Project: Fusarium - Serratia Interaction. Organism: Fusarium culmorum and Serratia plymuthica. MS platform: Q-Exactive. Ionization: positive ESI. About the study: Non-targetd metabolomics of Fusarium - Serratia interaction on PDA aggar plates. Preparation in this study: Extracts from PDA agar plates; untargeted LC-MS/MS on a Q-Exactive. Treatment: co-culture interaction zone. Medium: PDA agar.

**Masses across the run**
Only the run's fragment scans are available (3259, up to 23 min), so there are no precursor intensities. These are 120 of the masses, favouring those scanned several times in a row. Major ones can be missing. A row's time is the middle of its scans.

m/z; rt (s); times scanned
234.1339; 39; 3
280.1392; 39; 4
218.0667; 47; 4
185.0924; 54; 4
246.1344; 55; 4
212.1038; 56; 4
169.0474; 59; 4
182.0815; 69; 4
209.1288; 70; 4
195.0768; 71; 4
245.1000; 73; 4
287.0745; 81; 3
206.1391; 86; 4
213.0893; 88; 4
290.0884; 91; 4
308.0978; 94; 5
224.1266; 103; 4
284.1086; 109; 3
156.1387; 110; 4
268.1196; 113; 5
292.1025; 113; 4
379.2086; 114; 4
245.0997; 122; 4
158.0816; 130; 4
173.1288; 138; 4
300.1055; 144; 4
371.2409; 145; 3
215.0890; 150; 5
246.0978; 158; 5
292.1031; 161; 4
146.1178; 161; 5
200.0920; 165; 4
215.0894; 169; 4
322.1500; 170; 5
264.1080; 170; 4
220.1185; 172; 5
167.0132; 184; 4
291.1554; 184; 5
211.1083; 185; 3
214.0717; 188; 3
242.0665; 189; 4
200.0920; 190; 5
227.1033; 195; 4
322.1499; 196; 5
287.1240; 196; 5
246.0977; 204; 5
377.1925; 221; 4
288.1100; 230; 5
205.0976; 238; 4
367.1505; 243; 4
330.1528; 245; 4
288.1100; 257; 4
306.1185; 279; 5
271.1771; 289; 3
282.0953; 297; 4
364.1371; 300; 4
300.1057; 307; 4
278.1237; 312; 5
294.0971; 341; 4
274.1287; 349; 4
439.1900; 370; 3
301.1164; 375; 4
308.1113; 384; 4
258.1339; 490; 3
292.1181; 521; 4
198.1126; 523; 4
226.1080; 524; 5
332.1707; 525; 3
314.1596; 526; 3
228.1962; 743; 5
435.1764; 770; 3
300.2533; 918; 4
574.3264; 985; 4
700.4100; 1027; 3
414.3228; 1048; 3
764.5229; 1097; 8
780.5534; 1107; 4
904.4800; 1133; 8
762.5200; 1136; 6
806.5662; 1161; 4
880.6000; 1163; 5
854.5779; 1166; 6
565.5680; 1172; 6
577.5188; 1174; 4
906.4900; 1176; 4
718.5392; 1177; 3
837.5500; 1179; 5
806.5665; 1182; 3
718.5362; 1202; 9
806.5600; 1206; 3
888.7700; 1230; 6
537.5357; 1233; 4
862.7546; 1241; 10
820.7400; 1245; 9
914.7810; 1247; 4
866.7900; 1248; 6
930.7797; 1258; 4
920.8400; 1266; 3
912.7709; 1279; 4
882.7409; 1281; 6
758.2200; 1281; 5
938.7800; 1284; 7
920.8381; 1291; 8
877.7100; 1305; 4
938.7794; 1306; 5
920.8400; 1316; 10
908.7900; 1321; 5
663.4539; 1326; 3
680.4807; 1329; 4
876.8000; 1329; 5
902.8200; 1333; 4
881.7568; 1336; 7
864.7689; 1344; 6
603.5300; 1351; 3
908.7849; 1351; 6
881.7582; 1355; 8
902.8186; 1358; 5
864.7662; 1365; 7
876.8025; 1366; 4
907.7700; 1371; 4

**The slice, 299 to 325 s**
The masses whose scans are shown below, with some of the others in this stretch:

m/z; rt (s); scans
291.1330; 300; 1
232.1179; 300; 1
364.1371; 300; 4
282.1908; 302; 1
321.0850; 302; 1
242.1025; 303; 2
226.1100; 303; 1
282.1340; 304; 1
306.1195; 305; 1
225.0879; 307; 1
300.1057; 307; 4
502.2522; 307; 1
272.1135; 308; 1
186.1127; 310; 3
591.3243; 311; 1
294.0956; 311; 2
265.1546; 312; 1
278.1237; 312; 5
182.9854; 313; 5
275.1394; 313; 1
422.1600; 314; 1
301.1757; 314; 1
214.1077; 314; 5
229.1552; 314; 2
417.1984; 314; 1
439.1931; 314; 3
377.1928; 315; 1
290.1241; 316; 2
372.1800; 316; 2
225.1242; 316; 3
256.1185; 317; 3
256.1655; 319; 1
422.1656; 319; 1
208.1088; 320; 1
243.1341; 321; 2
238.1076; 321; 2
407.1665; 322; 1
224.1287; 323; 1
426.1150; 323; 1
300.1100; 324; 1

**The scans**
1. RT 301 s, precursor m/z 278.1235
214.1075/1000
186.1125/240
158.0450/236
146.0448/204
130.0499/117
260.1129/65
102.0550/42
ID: Ion C11H20NO7+, likely [M+H]+ of C11H19NO7; structure open.
Chance of each structure for C11H19NO7 [M+H]+:
- CC(C)CC(NC(C(=O)O)C(O)CC(=O)O)C(=O)O (in silico): 13%
- CC(C)CC(NC(CC(O)C(=O)O)C(=O)O)C(=O)O (in silico): 6%
- other: 81%
Annotated peaks:
- m/z 102.0550 C4H8NO2+ loss of C7H12O5
- m/z 130.0499 C5H8NO3+ loss of C6H12O4
- m/z 146.0448 C5H8NO4+ loss of C6H12O3
- m/z 158.0450 C6H8NO4+ loss of C5H12O3
- m/z 186.1125 C9H16NO3+ loss of C2H4O4
- m/z 214.1075 C10H16NO4+ loss of CH2O2 + H2O
- m/z 260.1129 C11H18NO6+ loss of H2O

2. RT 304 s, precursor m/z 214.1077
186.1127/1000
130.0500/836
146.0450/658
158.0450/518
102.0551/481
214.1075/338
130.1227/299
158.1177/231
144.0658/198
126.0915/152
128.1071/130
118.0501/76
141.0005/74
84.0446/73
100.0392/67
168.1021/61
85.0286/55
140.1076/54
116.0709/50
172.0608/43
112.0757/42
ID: The ion is C10H16NO4+.
Annotated peaks:
- m/z 84.0446 C4H6NO+ loss of C6H10O3
- m/z 85.0286 C4H5O2+ loss of C6H11NO2
- m/z 100.0392 C4H6NO2+ loss of C6H10O2
- m/z 102.0551 C4H8NO2+ loss of C6H8O2
- m/z 112.0757 C6H10NO+ loss of C4H6O3
- m/z 116.0709 C5H10NO2+ loss of C5H6O2
- m/z 118.0501 C4H8NO3+ loss of C6H8O
- m/z 126.0915 C7H12NO+ loss of C3H4O3
- m/z 128.1071 C7H14NO+ loss of C3H2O3
- m/z 130.0500 C5H8NO3+ loss of C5H8O
- m/z 130.1227 C7H16NO+ loss of C3O3
- m/z 140.1076 C8H14NO+ loss of C2H2O3
- m/z 144.0658 C6H10NO3+ loss of C4H6O
- m/z 146.0450 C5H8NO4+ loss of C5H8
- m/z 158.0450 C6H8NO4+ loss of C4H8
- m/z 158.1177 C8H16NO2+ loss of C2O2
- m/z 168.1021 C9H14NO2+ loss of CH2O2
- m/z 172.0608 C7H10NO4+ loss of C3H6
- m/z 186.1127 C9H16NO3+ loss of CO
- m/z 214.1075 C10H16NO4+ (precursor)

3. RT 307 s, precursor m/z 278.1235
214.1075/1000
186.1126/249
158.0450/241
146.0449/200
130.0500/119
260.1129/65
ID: Ion C11H20NO7+, likely [M+H]+ of C11H19NO7; structure open.
Chance of each structure for C11H19NO7 [M+H]+:
- CC(C)CC(NC(C(=O)O)C(O)CC(=O)O)C(=O)O (in silico): 13%
- CC(C)CC(NC(CC(O)C(=O)O)C(=O)O)C(=O)O (in silico): 6%
- other: 81%
Annotated peaks:
- m/z 130.0500 C5H8NO3+ loss of C6H12O4
- m/z 146.0449 C5H8NO4+ loss of C6H12O3
- m/z 158.0450 C6H8NO4+ loss of C5H12O3
- m/z 186.1126 C9H16NO3+ loss of C2H4O4
- m/z 214.1075 C10H16NO4+ loss of CH2O2 + H2O
- m/z 260.1129 C11H18NO6+ loss of H2O

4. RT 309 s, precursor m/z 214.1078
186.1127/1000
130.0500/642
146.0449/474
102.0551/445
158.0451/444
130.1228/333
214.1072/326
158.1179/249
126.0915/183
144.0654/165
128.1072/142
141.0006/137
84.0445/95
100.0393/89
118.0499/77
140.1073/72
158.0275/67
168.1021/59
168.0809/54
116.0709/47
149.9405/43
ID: The ion is C10H16NO4+.
Annotated peaks:
- m/z 84.0445 C4H6NO+ loss of C6H10O3
- m/z 100.0393 C4H6NO2+ loss of C6H10O2
- m/z 102.0551 C4H8NO2+ loss of C6H8O2
- m/z 116.0709 C5H10NO2+ loss of C5H6O2
- m/z 118.0499 C4H8NO3+ loss of C6H8O
- m/z 126.0915 C7H12NO+ loss of C3H4O3
- m/z 128.1072 C7H14NO+ loss of C3H2O3
- m/z 130.0500 C5H8NO3+ loss of C5H8O
- m/z 130.1228 C7H16NO+ loss of C3O3
- m/z 140.1073 C8H14NO+ loss of C2H2O3
- m/z 144.0654 C6H10NO3+ loss of C4H6O
- m/z 146.0449 C5H8NO4+ loss of C5H8
- m/z 158.0451 C6H8NO4+ loss of C4H8
- m/z 158.1179 C8H16NO2+ loss of C2O2
- m/z 168.1021 C9H14NO2+ loss of CH2O2
- m/z 186.1127 C9H16NO3+ loss of CO
- m/z 214.1072 C10H16NO4+ (precursor)

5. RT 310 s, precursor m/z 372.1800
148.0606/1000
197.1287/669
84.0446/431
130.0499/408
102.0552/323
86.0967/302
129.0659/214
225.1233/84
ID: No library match. No confident formula. Fragments with one fitting formula: 130.0499 C5H8NO3+, 129.0659 C5H9N2O2+, 102.0552 C4H8NO2+, 86.0967 C5H12N+, 84.0446 C4H6NO+. Often a marker: 86.0967 (leucine or isoleucine immonium), 84.0446 (glutamate or glutamine fragment); isomers are possible.

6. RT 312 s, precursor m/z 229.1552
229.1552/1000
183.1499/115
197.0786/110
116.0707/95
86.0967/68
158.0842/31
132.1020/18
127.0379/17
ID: Ion C11H21N2O3+, likely [M+H]+ of C11H20N2O3; structure open. Class: Carboxylic acids and derivatives.
Annotated peaks:
- m/z 86.0967 C5H12N+ loss of C6H9NO3
- m/z 116.0707 C5H10NO2+ loss of C6H11NO
- m/z 132.1020 C6H14NO2+ loss of C5H7NO
- m/z 183.1499 C10H19N2O+ loss of CH2O2
- m/z 229.1552 C11H21N2O3+ (precursor)

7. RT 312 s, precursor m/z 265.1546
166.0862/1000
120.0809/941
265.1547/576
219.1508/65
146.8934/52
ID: Ion C14H21N2O3+, likely [M+H]+ of C14H20N2O3; structure open.
Chance of each structure for C14H20N2O3 [M+H]+:
- 2-(5-aminopentanoylamino)-3-phenylpropanoic acid, NCCCCC(=O)NC(Cc1ccccc1)C(=O)O: 14%
- Valylphenylalanine, CC(C)C(N)C(=O)NC(Cc1ccccc1)C(=O)O: 8%
- 2-(butan-2-ylcarbamoylamino)-3-phenylpropanoic acid, CCC(C)NC(=O)NC(Cc1ccccc1)C(=O)O: 8%
- other: 70%
Annotated peaks:
- m/z 120.0809 C8H10N+ loss of C6H11NO3
- m/z 166.0862 C9H12NO2+ loss of C5H9NO
- m/z 219.1508 C13H19N2O+ loss of CH2O2
- m/z 265.1547 C14H21N2O3+ (precursor)

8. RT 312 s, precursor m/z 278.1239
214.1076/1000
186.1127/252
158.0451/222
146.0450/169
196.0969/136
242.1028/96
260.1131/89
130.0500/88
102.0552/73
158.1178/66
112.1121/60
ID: Ion C11H20NO7+, likely [M+H]+ of C11H19NO7; structure open. Class: Carboxylic acids and derivatives.
Chance of each structure for C11H19NO7 [M+H]+:
- CC(C)CC(NC(C(=O)O)C(O)CC(=O)O)C(=O)O (in silico): 13%
- CC(C)CC(NC(CC(O)C(=O)O)C(=O)O)C(=O)O (in silico): 6%
- other: 81%
Annotated peaks:
- m/z 102.0552 C4H8NO2+ loss of C7H12O5
- m/z 112.1121 C7H14N+ loss of C4H6O7
- m/z 130.0500 C5H8NO3+ loss of C6H12O4
- m/z 146.0450 C5H8NO4+ loss of C6H12O3
- m/z 158.0451 C6H8NO4+ loss of C5H12O3
- m/z 158.1178 C8H16NO2+ loss of C3H4O5
- m/z 186.1127 C9H16NO3+ loss of C2H4O4
- m/z 196.0969 C10H14NO3+
- m/z 214.1076 C10H16NO4+ loss of CH2O2 + H2O
- m/z 242.1028 C11H16NO5+ loss of 2 H2O
- m/z 260.1131 C11H18NO6+ loss of H2O

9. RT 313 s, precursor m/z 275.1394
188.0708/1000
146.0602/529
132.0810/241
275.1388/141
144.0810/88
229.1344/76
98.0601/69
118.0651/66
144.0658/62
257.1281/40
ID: [M+H]+ of C15H18N2O3; a weak lead is 3-(1H-indol-3-yl)-2-(2-methylpropanamido)propanoic acid, CC(C)C(=O)NC(Cc1c[nH]c2ccccc12)C(=O)O or something close to it. Class: Indoles and derivatives.
Annotated peaks:
- m/z 98.0601 C5H8NO+ loss of C10H11NO2
- m/z 118.0651 C8H8N+ loss of C7H11NO3
- m/z 132.0810 C9H10N+ loss of C6H9NO3
- m/z 144.0658 C6H10NO3+ loss of C9H9N
- m/z 144.0810 C10H10N+ loss of C5H9NO3
- m/z 146.0602 C9H8NO+ loss of C6H11NO2
- m/z 188.0708 C11H10NO2+ loss of C4H9NO
- m/z 229.1344 C14H17N2O+ loss of CH2O2
- m/z 257.1281 C15H17N2O2+ loss of H2O
- m/z 275.1388 C15H19N2O3+ (precursor)

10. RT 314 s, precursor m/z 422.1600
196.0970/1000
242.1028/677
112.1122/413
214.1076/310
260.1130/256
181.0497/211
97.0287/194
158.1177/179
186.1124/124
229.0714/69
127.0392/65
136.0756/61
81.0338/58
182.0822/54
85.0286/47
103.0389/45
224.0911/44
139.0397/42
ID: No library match. Candidate ion formulas, none certain: C24H24NO6+ 0.51. Assuming C24H24NO6+: assigned product ions: 242.1028 C11H16NO5+, 229.0714 C10H13O6+, 224.0911 C11H14NO4+, 214.1076 C10H16NO4+, 196.0970 C10H14NO3+, 186.1124 C9H16NO3+, 182.0822 C9H12NO3+, 181.0497 C9H9O4+, 158.1177 C8H16NO2+, 139.0397 C7H7O3+, 136.0756 C8H10NO+, 127.0392 C6H7O3+, 112.1122 C7H14N+, 103.0389 C4H7O3+, 97.0287 C5H5O2+, 85.0286 C4H5O2+, 81.0338 C5H5O+.

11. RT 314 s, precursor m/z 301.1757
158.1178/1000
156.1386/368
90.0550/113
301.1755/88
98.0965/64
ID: Ion C14H25N2O5+, likely [M+H]+ of C14H24N2O5; structure open. Class: Carboxylic acids and derivatives.
Annotated peaks:
- m/z 90.0550 C3H8NO2+
- m/z 98.0965 C6H12N+
- m/z 156.1386 C9H18NO+ loss of C5H7NO4
- m/z 158.1178 C8H16NO2+ loss of C6H9NO3
- m/z 301.1755 C14H25N2O5+ (precursor)

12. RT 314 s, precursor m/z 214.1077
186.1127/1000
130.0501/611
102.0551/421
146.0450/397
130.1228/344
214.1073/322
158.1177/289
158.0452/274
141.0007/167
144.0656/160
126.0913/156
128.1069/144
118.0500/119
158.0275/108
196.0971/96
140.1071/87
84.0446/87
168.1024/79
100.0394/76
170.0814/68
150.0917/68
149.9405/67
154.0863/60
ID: The ion is C10H16NO4+.
Annotated peaks:
- m/z 84.0446 C4H6NO+ loss of C6H10O3
- m/z 100.0394 C4H6NO2+ loss of C6H10O2
- m/z 102.0551 C4H8NO2+ loss of C6H8O2
- m/z 118.0500 C4H8NO3+ loss of C6H8O
- m/z 126.0913 C7H12NO+ loss of C3H4O3
- m/z 128.1069 C7H14NO+ loss of C3H2O3
- m/z 130.0501 C5H8NO3+ loss of C5H8O
- m/z 130.1228 C7H16NO+ loss of C3O3
- m/z 140.1071 C8H14NO+ loss of C2H2O3
- m/z 144.0656 C6H10NO3+ loss of C4H6O
- m/z 146.0450 C5H8NO4+ loss of C5H8
- m/z 150.0917 C9H12NO+ loss of CH2O2 + H2O
- m/z 154.0863 C8H12NO2+ loss of C2H4O2
- m/z 158.0452 C6H8NO4+ loss of C4H8
- m/z 158.1177 C8H16NO2+ loss of C2O2
- m/z 168.1024 C9H14NO2+ loss of CH2O2
- m/z 170.0814 C8H12NO3+ loss of C2H4O
- m/z 186.1127 C9H16NO3+ loss of CO
- m/z 196.0971 C10H14NO3+ loss of H2O
- m/z 214.1073 C10H16NO4+ (precursor)

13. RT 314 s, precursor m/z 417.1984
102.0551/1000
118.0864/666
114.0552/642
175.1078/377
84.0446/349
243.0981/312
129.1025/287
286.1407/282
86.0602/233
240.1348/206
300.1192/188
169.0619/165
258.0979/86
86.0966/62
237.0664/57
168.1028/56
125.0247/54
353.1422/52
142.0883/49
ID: Ion C17H29N4O8+, likely [M+H]+ of C17H28N4O8; structure open.
Chance of each structure for C17H28N4O8 [M+H]+:
- CC(=O)NC(C)C(=O)NC(CCC(=O)O)C(=O)NCC(=O)NC(C(=O)O)C(C)C (in silico): 19%
- other: 81%
Annotated peaks:
- m/z 84.0446 C4H6NO+
- m/z 86.0602 C4H8NO+
- m/z 86.0966 C5H12N+
- m/z 102.0551 C4H8NO2+
- m/z 114.0552 C5H8NO2+
- m/z 118.0864 C5H12NO2+
- m/z 129.1025 C6H13N2O+
- m/z 168.1028 C9H14NO2+
- m/z 169.0619 C7H9N2O3+
- m/z 175.1078 C7H15N2O3+
- m/z 240.1348 C11H18N3O3+ loss of C6H11NO5
- m/z 243.0981 C10H15N2O5+ loss of C7H14N2O3
- m/z 258.0979 C11H16NO6+ loss of C6H13N3O2
- m/z 286.1407 C12H20N3O5+ loss of C5H9NO3
- m/z 300.1192 C12H18N3O6+ loss of C5H11NO2

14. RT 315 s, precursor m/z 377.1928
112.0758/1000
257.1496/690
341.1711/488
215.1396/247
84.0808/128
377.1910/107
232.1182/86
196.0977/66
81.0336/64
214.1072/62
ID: Ion C16H29N2O8+, likely [M+H]+ of C16H28N2O8; structure open.
Annotated peaks:
- m/z 81.0336 C5H5O+
- m/z 84.0808 C5H10N+
- m/z 112.0758 C6H10NO+
- m/z 196.0977 C10H14NO3+ loss of C6H15NO5
- m/z 214.1072 C10H16NO4+ loss of C6H13NO4
- m/z 215.1396 C10H19N2O3+ loss of C6H10O5
- m/z 232.1182 C10H18NO5+ loss of C6H11NO3
- m/z 257.1496 C12H21N2O4+ loss of C4H8O4
- m/z 341.1711 C16H25N2O6+ loss of 2 H2O
- m/z 377.1910 C16H29N2O8+ (precursor)

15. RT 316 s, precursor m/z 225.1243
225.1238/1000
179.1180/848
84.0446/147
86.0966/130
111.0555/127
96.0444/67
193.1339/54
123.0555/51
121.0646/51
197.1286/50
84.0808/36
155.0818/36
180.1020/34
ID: The ion is C11H17N2O3+.
Annotated peaks:
- m/z 84.0446 C4H6NO+ loss of C7H11NO2
- m/z 84.0808 C5H10N+ loss of C6H7NO3
- m/z 86.0966 C5H12N+ loss of C6H5NO3
- m/z 96.0444 C5H6NO+ loss of C6H11NO2
- m/z 111.0555 C5H7N2O+ loss of C6H10O2
- m/z 121.0646 C8H9O+ loss of C3H8N2O2
- m/z 123.0555 C6H7N2O+ loss of C5H10O2
- m/z 155.0818 C7H11N2O2+ loss of C4H6O
- m/z 179.1180 C10H15N2O+ loss of CH2O2
- m/z 180.1020 C10H14NO2+ loss of CH3NO
- m/z 197.1286 C10H17N2O2+ loss of CO
- m/z 225.1238 C11H17N2O3+ (precursor)

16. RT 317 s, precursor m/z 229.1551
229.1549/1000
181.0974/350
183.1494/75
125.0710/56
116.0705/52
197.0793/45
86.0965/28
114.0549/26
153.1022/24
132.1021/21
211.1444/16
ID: Ion C11H21N2O3+, likely [M+H]+ of C11H20N2O3; structure open.
Annotated peaks:
- m/z 86.0965 C5H12N+ loss of C6H9NO3
- m/z 114.0549 C5H8NO2+ loss of C6H13NO
- m/z 116.0705 C5H10NO2+ loss of C6H11NO
- m/z 125.0710 C6H9N2O+ loss of C5H12O2
- m/z 132.1021 C6H14NO2+ loss of C5H7NO
- m/z 153.1022 C8H13N2O+ loss of C3H8O2
- m/z 181.0974 C9H13N2O2+
- m/z 183.1494 C10H19N2O+ loss of CH2O2
- m/z 211.1444 C11H19N2O2+ loss of H2O
- m/z 229.1549 C11H21N2O3+ (precursor)

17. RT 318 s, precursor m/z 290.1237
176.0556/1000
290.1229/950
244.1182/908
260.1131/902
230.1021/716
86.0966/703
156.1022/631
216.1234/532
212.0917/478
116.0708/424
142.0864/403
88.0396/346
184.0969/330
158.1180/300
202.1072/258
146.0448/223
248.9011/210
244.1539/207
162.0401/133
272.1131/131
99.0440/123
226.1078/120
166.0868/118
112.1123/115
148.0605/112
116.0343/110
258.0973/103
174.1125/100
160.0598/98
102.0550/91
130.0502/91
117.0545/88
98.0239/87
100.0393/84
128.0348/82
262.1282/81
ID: Ion C12H20NO7+, likely [M+H]+ of C12H19NO7; structure open.
Annotated peaks:
- m/z 86.0966 C5H12N+
- m/z 88.0396 C3H6NO2+
- m/z 98.0239 C4H4NO2+ loss of C8H16O5
- m/z 99.0440 C5H7O2+ loss of C7H13NO5
- m/z 100.0393 C4H6NO2+ loss of C8H14O5
- m/z 102.0550 C4H8NO2+ loss of C8H12O5
- m/z 112.1123 C7H14N+ loss of C5H6O7
- m/z 116.0343 C4H6NO3+ loss of C8H14O4
- m/z 116.0708 C5H10NO2+ loss of C7H10O5
- m/z 117.0545 C5H9O3+ loss of C7H11NO4
- m/z 128.0348 C5H6NO3+ loss of C7H14O4
- m/z 130.0502 C5H8NO3+ loss of C7H12O4
- m/z 142.0864 C7H12NO2+ loss of C5H8O5
- m/z 146.0448 C5H8NO4+ loss of C7H12O3
- m/z 148.0605 C5H10NO4+ loss of C7H10O3
- m/z 156.1022 C8H14NO2+ loss of C4H6O5
- m/z 158.1180 C8H16NO2+ loss of C4H4O5
- m/z 160.0598 C6H10NO4+ loss of C6H10O3
- m/z 162.0401 C5H8NO5+ loss of C7H12O2
- m/z 166.0868 C9H12NO2+ loss of C3H8O5
- m/z 174.1125 C8H16NO3+ loss of C4H4O4
- m/z 176.0556 C6H10NO5+ loss of C6H10O2
- m/z 184.0969 C9H14NO3+ loss of C3H6O4
- m/z 202.1072 C9H16NO4+ loss of C3H4O3
- m/z 212.0917 C10H14NO4+ loss of C2H6O3
- m/z 216.1234 C10H18NO4+ loss of C2H2O3
- m/z 226.1078 C11H16NO4+ loss of CH2O2 + H2O
- m/z 230.1021 C10H16NO5+ loss of C2H4O2
- m/z 244.1182 C11H18NO5+ loss of CH2O2
- m/z 258.0973 C11H16NO6+ loss of CH4O
- m/z 260.1131 C11H18NO6+ loss of CH2O
- m/z 262.1282 C11H20NO6+ loss of CO
- m/z 272.1131 C12H18NO6+ loss of H2O
- m/z 290.1229 C12H20NO7+ (precursor)

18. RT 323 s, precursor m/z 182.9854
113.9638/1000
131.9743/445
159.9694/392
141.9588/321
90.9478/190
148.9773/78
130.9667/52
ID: Reads as inorganic or metal-containing ion.

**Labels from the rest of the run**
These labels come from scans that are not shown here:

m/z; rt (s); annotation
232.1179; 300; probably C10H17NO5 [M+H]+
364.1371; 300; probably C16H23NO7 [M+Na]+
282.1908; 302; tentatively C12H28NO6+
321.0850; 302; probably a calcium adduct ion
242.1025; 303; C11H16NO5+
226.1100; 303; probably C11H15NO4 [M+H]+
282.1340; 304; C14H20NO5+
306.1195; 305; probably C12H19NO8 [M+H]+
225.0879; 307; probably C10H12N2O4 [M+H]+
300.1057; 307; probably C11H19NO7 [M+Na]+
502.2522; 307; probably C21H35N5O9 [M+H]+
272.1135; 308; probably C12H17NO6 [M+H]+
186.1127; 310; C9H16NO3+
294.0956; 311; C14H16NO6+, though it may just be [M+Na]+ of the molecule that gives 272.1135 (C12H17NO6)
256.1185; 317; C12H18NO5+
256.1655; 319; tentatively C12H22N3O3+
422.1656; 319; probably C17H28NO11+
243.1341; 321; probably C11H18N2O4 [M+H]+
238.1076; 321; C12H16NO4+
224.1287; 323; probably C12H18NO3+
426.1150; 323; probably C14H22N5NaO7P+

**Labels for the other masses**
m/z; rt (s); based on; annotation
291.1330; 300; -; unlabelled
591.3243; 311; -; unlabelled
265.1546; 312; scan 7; probably C14H20N2O3 [M+H]+
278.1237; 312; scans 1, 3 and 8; probably C11H19NO7 [M+H]+
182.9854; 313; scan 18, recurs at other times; probably an inorganic or metal-containing ion (perhaps background, or a peak's tail)
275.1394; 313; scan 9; tentatively 3-(1H-indol-3-yl)-2-(2-methylpropanamido)propanoic acid or an isomer, C15H18N2O3 [M+H]+
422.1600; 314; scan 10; unlabelled
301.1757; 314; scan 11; probably C14H24N2O5 [M+H]+
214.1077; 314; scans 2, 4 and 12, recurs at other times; C10H16NO4+ (perhaps background, or a peak's tail)
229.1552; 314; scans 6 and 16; probably C11H20N2O3 [M+H]+
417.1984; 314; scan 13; probably C17H28N4O8 [M+H]+
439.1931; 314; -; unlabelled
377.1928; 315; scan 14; probably C16H28N2O8 [M+H]+
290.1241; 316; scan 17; probably C12H19NO7 [M+H]+
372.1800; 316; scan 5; unlabelled
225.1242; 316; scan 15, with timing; probably [M+H-H2O]+ of the molecule that gives 243.1341 (C11H18N2O4)
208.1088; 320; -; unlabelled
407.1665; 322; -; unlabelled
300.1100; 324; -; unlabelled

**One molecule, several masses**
- At 321 s, 2 masses probably come from one molecule, C11H18N2O4: 243.1341 [M+H]+ and 225.1242 [M+H-H2O]+.